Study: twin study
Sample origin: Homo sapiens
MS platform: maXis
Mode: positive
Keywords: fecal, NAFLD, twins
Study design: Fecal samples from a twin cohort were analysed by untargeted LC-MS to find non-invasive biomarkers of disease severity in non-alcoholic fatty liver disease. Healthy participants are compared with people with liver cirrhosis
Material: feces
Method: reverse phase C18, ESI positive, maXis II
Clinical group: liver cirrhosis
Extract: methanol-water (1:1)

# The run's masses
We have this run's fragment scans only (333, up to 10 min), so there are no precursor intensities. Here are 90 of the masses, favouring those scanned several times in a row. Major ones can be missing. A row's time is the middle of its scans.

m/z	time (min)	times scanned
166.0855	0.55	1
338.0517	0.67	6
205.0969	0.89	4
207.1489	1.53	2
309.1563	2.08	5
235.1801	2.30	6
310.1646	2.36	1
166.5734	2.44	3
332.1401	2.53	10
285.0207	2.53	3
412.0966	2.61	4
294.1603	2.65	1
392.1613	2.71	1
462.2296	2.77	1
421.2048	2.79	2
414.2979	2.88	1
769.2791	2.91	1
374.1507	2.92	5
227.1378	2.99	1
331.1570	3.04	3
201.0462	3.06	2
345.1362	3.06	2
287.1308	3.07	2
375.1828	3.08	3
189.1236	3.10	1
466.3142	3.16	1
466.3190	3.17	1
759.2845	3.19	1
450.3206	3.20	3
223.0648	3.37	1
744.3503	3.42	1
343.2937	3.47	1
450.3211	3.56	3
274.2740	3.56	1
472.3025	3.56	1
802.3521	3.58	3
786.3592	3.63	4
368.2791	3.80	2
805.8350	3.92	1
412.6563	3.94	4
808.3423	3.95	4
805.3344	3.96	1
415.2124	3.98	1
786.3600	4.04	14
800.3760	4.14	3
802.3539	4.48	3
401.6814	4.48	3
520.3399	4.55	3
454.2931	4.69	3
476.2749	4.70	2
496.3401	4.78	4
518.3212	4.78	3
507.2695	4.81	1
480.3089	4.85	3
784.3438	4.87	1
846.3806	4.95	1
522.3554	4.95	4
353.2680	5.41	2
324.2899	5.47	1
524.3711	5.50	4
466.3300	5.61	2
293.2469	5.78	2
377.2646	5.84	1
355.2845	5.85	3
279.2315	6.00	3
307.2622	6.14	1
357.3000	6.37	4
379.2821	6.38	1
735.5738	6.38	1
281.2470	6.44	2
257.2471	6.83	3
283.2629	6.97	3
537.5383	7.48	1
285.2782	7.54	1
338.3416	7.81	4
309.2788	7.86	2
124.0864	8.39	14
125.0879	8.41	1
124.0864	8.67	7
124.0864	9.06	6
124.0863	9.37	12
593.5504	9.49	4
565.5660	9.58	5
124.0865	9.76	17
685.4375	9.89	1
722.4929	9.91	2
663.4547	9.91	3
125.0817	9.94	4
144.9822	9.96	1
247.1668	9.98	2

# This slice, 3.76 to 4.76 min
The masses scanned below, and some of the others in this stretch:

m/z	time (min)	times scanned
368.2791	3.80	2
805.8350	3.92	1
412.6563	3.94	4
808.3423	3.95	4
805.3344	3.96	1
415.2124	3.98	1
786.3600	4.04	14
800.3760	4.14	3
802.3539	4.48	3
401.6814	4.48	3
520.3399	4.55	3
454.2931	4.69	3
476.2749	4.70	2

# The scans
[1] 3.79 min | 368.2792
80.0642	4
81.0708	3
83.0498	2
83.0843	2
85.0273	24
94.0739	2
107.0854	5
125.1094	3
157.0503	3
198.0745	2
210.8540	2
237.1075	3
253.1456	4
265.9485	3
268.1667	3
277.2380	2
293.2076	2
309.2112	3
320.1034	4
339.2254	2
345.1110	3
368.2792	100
Ion formula C21H38NO4+; adduct and structure open. Estimated probability 0.95. Likely class: Fatty Acyls.
Annotated peaks: 368.2792: precursor | 277.2380: C15H33O4+ (C6H5N lost) | 268.1667: C15H24O4+• | 198.0745: C9H12NO4+ (C12H26 lost) | 107.0854: C8H11+ | 85.0273: C4H5O2+ | 83.0843: C6H11+ | 83.0498: C5H7O+

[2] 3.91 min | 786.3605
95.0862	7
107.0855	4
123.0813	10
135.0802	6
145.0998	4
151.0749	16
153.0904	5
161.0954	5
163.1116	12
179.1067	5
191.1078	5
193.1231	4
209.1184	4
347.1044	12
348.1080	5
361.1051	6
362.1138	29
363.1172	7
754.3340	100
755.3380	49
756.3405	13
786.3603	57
C43H51N3O11, [M+H]+: Rifaximin or an isomer (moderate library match). CC1=CC=CC(C)C(O)C(C)C(O)C(C)C(OC(C)=O)C(C)C(OC)C=COC2(C)Oc3c(C)c(O)c4c(O)c(c5c(nc6cc(C)ccn65)c4c3C2=O)NC1=O. (Phenylpropanoids and polyketides / Macrolactams).
Annotated peaks: 786.3603: precursor | 754.3340: C42H48N3O10+ (CH4O lost) | 361.1051: C22H17O5+ | 347.1044: C25H15O2+ | 179.1067: C11H15O2+ | 163.1116: C11H15O+ | 161.0954: C11H13O+ | 153.0904: C9H13O2+ | 151.0749: C9H11O2+ | 145.0998: C11H13+ | 135.0802: C9H11O+ | 107.0855: C8H11+ | 95.0862: C7H11+

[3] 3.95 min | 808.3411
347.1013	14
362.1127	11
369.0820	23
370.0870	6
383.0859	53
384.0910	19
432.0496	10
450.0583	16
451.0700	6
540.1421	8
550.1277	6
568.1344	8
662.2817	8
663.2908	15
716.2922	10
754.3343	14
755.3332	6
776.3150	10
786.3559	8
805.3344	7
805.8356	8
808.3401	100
[M+Na]+ of C43H51N3O11, probably Rifaximin, COC1C=COC2(C)Oc3c(C)c(O)c4c(O)c(c5c(nc6cc(C)ccn65)c4c3C2=O)NC(=O)C(C)=CC=CC(C)C(O)C(C)C(O)C(C)C(OC(C)=O)C1C. Estimated probability 0.72.
Annotated peaks: 776.3150: C42H47N3NaO10+ (CH4O lost) | 755.3332: C40H50N3NaO10+• | 754.3343: C42H48N3O10+ (CH3NaO lost) | 662.2817: C37H41N3NaO7+ (C6H10O4 lost) | 568.1344: C30H22N3O9+ | 550.1277: C26H25NNaO11+ | 540.1421: C31H24O9+•
Ranked candidates for C43H51N3O11 [M+Na]+: Rifaximin, COC1C=COC2(C)Oc3c(C)c(O)c4c(O)c(c5c(nc6cc(C)ccn65)c4c3C2=O)NC(=O)C(C)=CC=CC(C)C(O)C(C)C(O)C(C)C(OC(C)=O)C1C (0.72) | COC1C=COC2(C)Oc3c(C)c(O)c4c(c3C2=O)C(=N)C(Nc2ccccc2)=C(NC(=O)C(C)=CC=CC(C)C(O)C(C)C(O)C(C)C(OC(C)=O)C1C)C4=O (0.08) | CCc1ccn2c(c1)nc1c3c4c5cc(O)c3c(O)c(c12)NC(=O)C(C)=CC=CC(C)C(O)C(C)C(O)C(C)C(OC(C)=O)C(C)C(OC)C=COC(C)(O5)C4=O (0.04) | COC1C=COC2(C)Oc3c(C)c(O)c4c(O)c(c5c(nc6c(C)cccn65)c4c3C2=O)NC(=O)C(C)=CC=CC(C)C(O)C(C)C(O)C(C)C(OC(C)=O)C1C (0.03) | not listed (0.13)

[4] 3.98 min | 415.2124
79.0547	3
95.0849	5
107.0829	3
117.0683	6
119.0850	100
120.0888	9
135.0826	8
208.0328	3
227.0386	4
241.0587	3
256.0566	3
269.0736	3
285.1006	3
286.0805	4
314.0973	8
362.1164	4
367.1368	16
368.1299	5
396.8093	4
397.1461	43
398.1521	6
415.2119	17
Likely formula C24H30O6 ([M+H]+, ion C24H31O6+). Estimated probability 0.70.
Annotated peaks: 415.2119: precursor | 119.0850: C9H11+ | 95.0849: C7H11+

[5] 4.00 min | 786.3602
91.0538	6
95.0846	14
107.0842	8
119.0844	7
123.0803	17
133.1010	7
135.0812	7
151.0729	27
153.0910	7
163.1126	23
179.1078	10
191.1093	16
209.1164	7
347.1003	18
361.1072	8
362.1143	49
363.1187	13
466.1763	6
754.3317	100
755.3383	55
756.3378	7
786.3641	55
Tentative: Rifaximin (C43H51N3O11, [M+H]+), COC1C=COC2(C)Oc3c(C)c(O)c4c(O)c(c5c(nc6cc(C)ccn65)c4c3C2=O)NC(=O)C(C)=CC=CC(C)C(O)C(C)C(O)C(C)C(OC(C)=O)C1C, or a close isomer. (Phenylpropanoids and polyketides > Macrolactams).
Annotated peaks: 786.3641: precursor | 754.3317: C42H48N3O10+ (CH4O lost) | 361.1072: C22H17O5+ | 347.1003: C20H15N2O4+ | 209.1164: C12H17O3+ | 153.0910: C9H13O2+ | 151.0729: C7H9N3O+• | 133.1010: C10H13+ | 123.0803: C8H11O+ | 119.0844: C9H11+ | 107.0842: C8H11+ | 95.0846: C7H11+

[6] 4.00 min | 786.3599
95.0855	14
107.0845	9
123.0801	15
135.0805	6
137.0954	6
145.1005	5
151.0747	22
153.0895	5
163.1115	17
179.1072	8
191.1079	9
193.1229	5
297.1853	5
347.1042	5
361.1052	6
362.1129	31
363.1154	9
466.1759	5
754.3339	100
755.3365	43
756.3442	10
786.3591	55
Formula C43H51N3O11, ion [M+H]+. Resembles Rifaximin (COC1C=COC2(C)Oc3c(C)c(O)c4c(O)c(c5c(nc6cc(C)ccn65)c4c3C2=O)NC(=O)C(C)=CC=CC(C)C(O)C(C)C(O)C(C)C(OC(C)=O)C1C) but not peak for peak; possibly an isomer. Class: Macrolactams.
Annotated peaks: 786.3591: precursor | 754.3339: C42H48N3O10+ (CH4O lost) | 362.1129: C20H16N3O4+ | 361.1052: C22H17O5+ | 347.1042: C25H15O2+ | 297.1853: C20H25O2+ | 179.1072: C11H15O2+ | 163.1115: C11H15O+ | 151.0747: C9H11O2+ | 145.1005: C11H13+ | 137.0954: C9H13O+ | 135.0805: C9H11O+ | 123.0801: C8H11O+ | 107.0845: C8H11+ | 95.0855: C7H11+

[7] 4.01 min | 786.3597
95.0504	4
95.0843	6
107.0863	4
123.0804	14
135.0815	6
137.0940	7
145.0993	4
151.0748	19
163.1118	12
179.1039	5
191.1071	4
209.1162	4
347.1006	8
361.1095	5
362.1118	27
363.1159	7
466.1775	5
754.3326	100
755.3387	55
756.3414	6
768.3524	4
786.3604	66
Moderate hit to Rifaximin, COC1C=COC2(C)Oc3c(C)c(O)c4c(O)c(c5c(nc6cc(C)ccn65)c4c3C2=O)NC(=O)C(C)=CC=CC(C)C(O)C(C)C(O)C(C)C(OC(C)=O)C1C; C43H51N3O11 as [M+H]+. The formula is firmer than the structure. Class: Phenylpropanoids and polyketides > Macrolactams.
Annotated peaks: 786.3604: precursor | 755.3387: C42H49N3O10+• | 754.3326: C42H48N3O10+ (CH4O lost) | 362.1118: C20H16N3O4+ | 347.1006: C20H15N2O4+ | 209.1162: C12H17O3+ | 191.1071: C12H15O2+ | 163.1118: C11H15O+ | 151.0748: C9H11O2+ | 123.0804: C8H11O+ | 95.0843: C7H11+

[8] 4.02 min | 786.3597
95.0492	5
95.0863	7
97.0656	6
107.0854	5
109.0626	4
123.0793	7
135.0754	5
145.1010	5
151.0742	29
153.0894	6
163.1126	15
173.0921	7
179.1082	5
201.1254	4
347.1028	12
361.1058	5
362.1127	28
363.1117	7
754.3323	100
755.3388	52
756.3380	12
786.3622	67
C43H51N3O11, [M+H]+: Rifaximin or an isomer (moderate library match). COC1C=COC2(C)Oc3c(C)c(O)c4c(O)c(c5c(nc6cc(C)ccn65)c4c3C2=O)NC(=O)C(C)=CC=CC(C)C(O)C(C)C(O)C(C)C(OC(C)=O)C1C. (Phenylpropanoids and polyketides > Macrolactams).
Annotated peaks: 786.3622: precursor | 755.3388: C42H49N3O10+• | 754.3323: C42H48N3O10+ (CH4O lost) | 362.1127: C20H16N3O4+ | 361.1058: C22H17O5+ | 347.1028: C20H15N2O4+ | 173.0921: C7H13N2O3+ | 151.0742: C9H11O2+ | 145.1010: C11H13+ | 135.0754: C4H11N2O3+ | 123.0793: C8H11O+ | 107.0854: C8H11+ | 95.0492: C6H7O+

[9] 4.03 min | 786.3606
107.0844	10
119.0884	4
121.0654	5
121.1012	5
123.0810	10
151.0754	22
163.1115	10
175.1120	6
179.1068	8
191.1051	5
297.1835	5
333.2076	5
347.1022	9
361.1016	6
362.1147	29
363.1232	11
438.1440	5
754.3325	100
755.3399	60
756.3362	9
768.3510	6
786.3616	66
[M+H]+ of C43H51N3O11. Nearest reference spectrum Rifaximin, C1(C)C=CC=C(C)C(=O)Nc2c(O)c3c(O)c(C)c4c(c3c3nc5cc(C)ccn5c23)C(=O)C(C)(OC=CC(OC)C(C)C(OC(C)=O)C(C)C(O)C(C)C1O)O4; the fit is partial, so an isomer is as likely. Compound class: Phenylpropanoids and polyketides > Macrolactams.
Annotated peaks: 786.3616: precursor | 768.3510: C43H50N3O10+ (H2O lost) | 755.3399: C42H49N3O10+• | 754.3325: C42H48N3O10+ (CH4O lost) | 362.1147: C25H16NO2+ | 347.1022: C20H15N2O4+ | 297.1835: C20H25O2+ | 191.1051: C12H15O2+ | 179.1068: C11H15O2+ | 175.1120: C12H15O+ | 163.1115: C11H15O+ | 151.0754: C9H11O2+ | 123.0810: C8H11O+ | 121.1012: C9H13+ | 107.0844: C8H11+

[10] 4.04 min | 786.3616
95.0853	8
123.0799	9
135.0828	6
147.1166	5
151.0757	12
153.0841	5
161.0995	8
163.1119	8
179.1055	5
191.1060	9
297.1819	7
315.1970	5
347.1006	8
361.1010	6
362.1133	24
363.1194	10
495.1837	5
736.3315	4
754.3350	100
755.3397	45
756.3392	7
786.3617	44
Level 3: C43H51N3O11 | [M+H]+ | Rifaximin or isomer | COC1C=COC2(C)Oc3c(C)c(O)c4c(O)c(c5c(nc6cc(C)ccn65)c4c3C2=O)NC(=O)C(C)=CC=CC(C)C(O)C(C)C(O)C(C)C(OC(C)=O)C1C. (Phenylpropanoids and polyketides > Macrolactams).
Annotated peaks: 786.3617: precursor | 754.3350: C42H48N3O10+ (CH4O lost) | 362.1133: C20H16N3O4+ | 347.1006: C20H15N2O4+ | 191.1060: C12H15O2+ | 179.1055: C11H15O2+ | 163.1119: C11H15O+ | 151.0757: C9H11O2+ | 147.1166: C11H15+ | 123.0799: C8H11O+ | 95.0853: C7H11+

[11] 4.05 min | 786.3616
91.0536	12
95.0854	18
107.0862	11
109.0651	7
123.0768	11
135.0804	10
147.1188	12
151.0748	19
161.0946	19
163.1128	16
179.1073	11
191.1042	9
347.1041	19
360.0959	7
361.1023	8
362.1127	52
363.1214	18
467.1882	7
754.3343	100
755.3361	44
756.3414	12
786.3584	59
[M+H]+ of C43H51N3O11: Rifaximin, COC1C=COC2(C)Oc3c(C)c(O)c4c(O)c(c5c(nc6cc(C)ccn65)c4c3C2=O)NC(=O)C(C)=CC=CC(C)C(O)C(C)C(O)C(C)C(OC(C)=O)C1C, or an isomer much like it. Estimated probability 0.96.
Annotated peaks: 786.3584: precursor | 754.3343: C42H48N3O10+ (CH4O lost) | 467.1882: C23H31O10+ | 363.1214: C22H19O5+ | 362.1127: C20H16N3O4+ | 361.1023: C17H17N2O7+ | 360.0959: C20H14N3O4+ | 161.0946: C11H13O+ | 151.0748: C9H11O2+ | 135.0804: C9H11O+ | 123.0768: C3H11N2O3+ | 109.0651: C7H9O+ | 95.0854: C7H11+ | 91.0536: C7H7+
Ranked candidates for C43H51N3O11 [M+H]+: Rifaximin, COC1C=COC2(C)Oc3c(C)c(O)c4c(O)c(c5c(nc6cc(C)ccn65)c4c3C2=O)NC(=O)C(C)=CC=CC(C)C(O)C(C)C(O)C(C)C(OC(C)=O)C1C (0.47) | COC1C=COC2(C)Oc3c(C)c(O)c4c(c3C2=O)C(=N)C(Nc2ccccc2)=C(NC(=O)C(C)=CC=CC(C)C(O)C(C)C(O)C(C)C(OC(C)=O)C1C)C4=O (0.18) | CCc1ccn2c(c1)nc1c3c4c5cc(O)c3c(O)c(c12)NC(=O)C(C)=CC=CC(C)C(O)C(C)C(O)C(C)C(OC(C)=O)C(C)C(OC)C=COC(C)(O5)C4=O (0.04) | not listed (0.31)

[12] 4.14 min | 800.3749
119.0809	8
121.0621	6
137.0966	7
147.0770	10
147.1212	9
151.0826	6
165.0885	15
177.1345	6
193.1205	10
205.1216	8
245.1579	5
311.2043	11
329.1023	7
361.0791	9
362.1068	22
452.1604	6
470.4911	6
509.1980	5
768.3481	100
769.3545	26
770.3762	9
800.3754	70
Best ion formula, uncertain: C44H54N3O11+. This scan alone may not settle the call. Estimated probability 0.72.
Annotated peaks: 800.3754: precursor | 769.3545: C43H51N3O10+• | 768.3481: C43H50N3O10+ (CH4O lost) | 509.1980: C25H33O11+ | 452.1604: C27H22N3O4+ | 362.1068: C14H20NO10+ | 361.0791: C20H13N2O5+ | 329.1023: C18H17O6+ | 311.2043: C14H31O7+ | 205.1216: C13H17O2+ | 165.0885: C8H11N3O+• | 137.0966: C9H13O+ | 119.0809: C4H11N2O2+
Ranked candidates for C44H53N3O11 [M+H]+: COC1C=COC2(C)COc3c(C)c(O)c4c(O)c(c5c(nc6cc(C)ccn65)c4c3C2=O)NC(=O)C(C)=CC=CC(C)C(O)C(C)C(O)C(C)C(OC(C)=O)C1C (0.14) | not listed (0.86)

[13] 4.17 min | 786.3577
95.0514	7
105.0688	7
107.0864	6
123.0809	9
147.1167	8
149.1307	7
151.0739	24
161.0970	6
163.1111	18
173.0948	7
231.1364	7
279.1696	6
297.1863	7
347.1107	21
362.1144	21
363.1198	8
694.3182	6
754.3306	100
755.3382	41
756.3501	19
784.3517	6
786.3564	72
Likely Rifaximin, COC1C=COC2(C)Oc3c(C)c(O)c4c(O)c(c5c(nc6cc(C)ccn65)c4c3C2=O)NC(=O)C(C)=CC=CC(C)C(O)C(C)C(O)C(C)C(OC(C)=O)C1C or a close isomer (C43H51N3O11, [M+H]+). Estimated probability 0.87.
Annotated peaks: 756.3501: C42H50N3O10+ (CH2O lost) | 755.3382: C42H49N3O10+• | 754.3306: C42H48N3O10+ (CH4O lost) | 694.3182: C38H48NO11+ (C5H4N2 lost) | 347.1107: C18H19O7+ | 279.1696: C15H23N2O3+ | 231.1364: C15H19O2+ | 173.0948: C12H13O+ | 163.1111: C11H15O+ | 151.0739: C9H11O2+ | 147.1167: C11H15+ | 123.0809: C8H11O+ | 105.0688: C8H9+
Ranked candidates for C43H51N3O11 [M+H]+: Rifaximin, COC1C=COC2(C)Oc3c(C)c(O)c4c(O)c(c5c(nc6cc(C)ccn65)c4c3C2=O)NC(=O)C(C)=CC=CC(C)C(O)C(C)C(O)C(C)C(OC(C)=O)C1C (0.48) | COC1C=COC2(C)Oc3c(C)c(O)c4c(c3C2=O)C(N)=C(Nc2ccccc2)C(=NC(=O)C(C)=CC=CC(C)C(O)C(C)C(O)C(C)C(OC(C)=O)C1C)C4=O (0.13) | CCc1ccn2c(c1)nc1c3c4c5cc(O)c3c(O)c(c12)NC(=O)C(C)=CC=CC(C)C(O)C(C)C(O)C(C)C(OC(C)=O)C(C)C(OC)C=COC(C)(O5)C4=O (0.05) | not listed (0.34)

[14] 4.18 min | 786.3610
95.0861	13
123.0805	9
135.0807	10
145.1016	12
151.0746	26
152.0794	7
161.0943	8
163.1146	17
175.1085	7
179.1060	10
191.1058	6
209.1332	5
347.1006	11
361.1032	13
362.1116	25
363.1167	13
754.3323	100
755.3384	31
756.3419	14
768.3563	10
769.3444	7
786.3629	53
C43H51N3O11, [M+H]+: Rifaximin or an isomer (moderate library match). C1(O)C(C)C(O)C(C)C=CC=C(C)C(=O)Nc2c(O)c3c(O)c(C)c4c(c3c3nc5cc(C)ccn5c23)C(=O)C(C)(OC=CC(OC)C(C)C(OC(C)=O)C1C)O4. Belongs to Macrolactams.
Annotated peaks: 786.3629: precursor | 754.3323: C42H48N3O10+ (CH4O lost) | 362.1116: C20H16N3O4+ | 361.1032: C17H17N2O7+ | 347.1006: C20H15N2O4+ | 191.1058: C12H15O2+ | 179.1060: C11H15O2+ | 151.0746: C9H11O2+ | 145.1016: C11H13+ | 135.0807: C9H11O+ | 123.0805: C8H11O+ | 95.0861: C7H11+

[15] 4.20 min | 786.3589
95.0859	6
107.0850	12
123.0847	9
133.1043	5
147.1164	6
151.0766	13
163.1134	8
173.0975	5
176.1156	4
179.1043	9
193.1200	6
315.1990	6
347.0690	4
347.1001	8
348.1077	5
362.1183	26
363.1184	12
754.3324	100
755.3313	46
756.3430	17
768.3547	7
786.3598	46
[M+H]+ of C43H51N3O11: Rifaximin, COC1C=COC2(C)Oc3c(C)c(O)c4c(O)c(c5c(nc6cc(C)ccn65)c4c3C2=O)NC(=O)C(C)=CC=CC(C)C(O)C(C)C(O)C(C)C(OC(C)=O)C1C, or an isomer much like it. Estimated probability 0.90.
Annotated peaks: 786.3598: precursor | 756.3430: C42H50N3O10+ (CH2O lost) | 754.3324: C42H48N3O10+ (CH4O lost) | 363.1184: C17H19N2O7+ | 348.1077: C17H18NO7+ | 347.1001: C20H15N2O4+ | 147.1164: C11H15+ | 107.0850: C8H11+ | 95.0859: C7H11+
Ranked candidates for C43H51N3O11 [M+H]+: Rifaximin, COC1C=COC2(C)Oc3c(C)c(O)c4c(O)c(c5c(nc6cc(C)ccn65)c4c3C2=O)NC(=O)C(C)=CC=CC(C)C(O)C(C)C(O)C(C)C(OC(C)=O)C1C (0.50) | COC1C=COC2(C)Oc3c(C)c(O)c4c(c3C2=O)C(N)=C(Nc2ccccc2)C(=NC(=O)C(C)=CC=CC(C)C(O)C(C)C(O)C(C)C(OC(C)=O)C1C)C4=O (0.13) | CCc1ccn2c(c1)nc1c3c4c5cc(O)c3c(O)c(c12)NC(=O)C(C)=CC=CC(C)C(O)C(C)C(O)C(C)C(OC(C)=O)C(C)C(OC)C=COC(C)(O5)C4=O (0.05) | not listed (0.32)

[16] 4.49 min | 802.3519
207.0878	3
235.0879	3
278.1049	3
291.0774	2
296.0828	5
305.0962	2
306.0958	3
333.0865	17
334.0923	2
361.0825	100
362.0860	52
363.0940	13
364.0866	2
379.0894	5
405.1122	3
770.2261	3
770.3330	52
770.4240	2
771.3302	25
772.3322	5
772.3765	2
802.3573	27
Best ion formula, uncertain: C43H52N3O12+. Estimated probability 0.58.
Annotated peaks: 802.3573: precursor | 771.3302: C42H49N3O11+• | 379.0894: C20H15N2O6+ | 362.0860: C17H16NO8+ | 333.0865: C19H13N2O4+

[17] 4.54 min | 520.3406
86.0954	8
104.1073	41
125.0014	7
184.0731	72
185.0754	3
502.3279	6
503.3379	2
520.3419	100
[M+H]+ of LPC 18:2, C26H50NO7P (rule-based lipid annotation). The chain is known only by its carbons and double bonds.
Annotated peaks: 520.3419: precursor | 502.3279: C26H49NO6P+ (H2O lost) | 184.0731: C5H15NO4P+ | 104.1073: C5H14NO+ | 86.0954: C5H12N+

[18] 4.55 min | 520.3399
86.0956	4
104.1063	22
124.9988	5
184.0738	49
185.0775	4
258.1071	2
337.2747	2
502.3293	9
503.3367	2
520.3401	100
[M+H]+ of LPC 18:2, C26H50NO7P (rule-based lipid annotation). The chain is known only by its carbons and double bonds.
Annotated peaks: 520.3401: precursor | 502.3293: C26H49NO6P+ (H2O lost) | 184.0738: C5H15NO4P+ | 124.9988: C2H6O4P+ | 104.1063: C5H14NO+ | 86.0956: C5H12N+

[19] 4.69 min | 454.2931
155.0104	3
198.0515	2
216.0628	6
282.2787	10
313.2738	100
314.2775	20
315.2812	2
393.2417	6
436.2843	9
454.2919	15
lysophosphatidylethanolamine; LPE 16:0; C21H44NO7P; [M+H]+.
Annotated peaks: 454.2919: precursor | 313.2738: C19H37O3+ (C2H8NO4P lost) | 282.2787: C18H36NO+ (C3H9O6P lost) | 216.0628: C5H15NO6P+

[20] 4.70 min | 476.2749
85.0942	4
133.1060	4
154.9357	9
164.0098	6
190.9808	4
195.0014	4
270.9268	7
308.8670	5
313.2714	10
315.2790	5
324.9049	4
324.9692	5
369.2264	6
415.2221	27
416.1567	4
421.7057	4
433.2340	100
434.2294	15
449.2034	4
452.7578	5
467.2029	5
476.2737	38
Elutes with scan 19, and together they fit one molecule, C21H44NO7P, as [M+H]+ there and [M+Na]+ here. The ion is then C21H44NNaO7P+.

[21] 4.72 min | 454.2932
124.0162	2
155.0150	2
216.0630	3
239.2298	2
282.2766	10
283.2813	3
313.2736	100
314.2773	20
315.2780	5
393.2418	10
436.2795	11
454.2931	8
LPE 16:0, C21H44NO7P, [M+H]+; lysophosphatidylethanolamine by its class-specific fragments.
Annotated peaks: 454.2931: precursor | 436.2795: C21H43NO6P+ (H2O lost) | 313.2736: C19H37O3+ (C2H8NO4P lost) | 282.2766: C18H36NO+ (C3H9O6P lost)

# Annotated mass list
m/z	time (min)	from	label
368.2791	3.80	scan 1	C21H38NO4+
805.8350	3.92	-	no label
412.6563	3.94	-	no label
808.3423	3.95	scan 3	likely Rifaximin, C43H51N3O11 [M+Na]+
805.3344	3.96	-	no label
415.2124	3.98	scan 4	probably C24H30O6 [M+H]+
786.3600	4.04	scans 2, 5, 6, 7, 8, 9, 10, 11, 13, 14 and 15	Rifaximin or an isomer, C43H51N3O11 [M+H]+
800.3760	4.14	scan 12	tentatively C44H54N3O11+
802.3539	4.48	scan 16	tentatively C43H52N3O12+
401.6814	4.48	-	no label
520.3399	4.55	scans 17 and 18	LPC 18:2, C26H50NO7P [M+H]+
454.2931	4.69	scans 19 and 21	LPE 16:0, C21H44NO7P [M+H]+
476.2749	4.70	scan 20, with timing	probably [M+Na]+ of the molecule that gives 454.2931 (LPE 16:0)

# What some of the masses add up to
- At 4.69 min, 2 masses probably come from one molecule, LPE 16:0 (C21H44NO7P): 454.2931 [M+H]+ and 476.2749 [M+Na]+.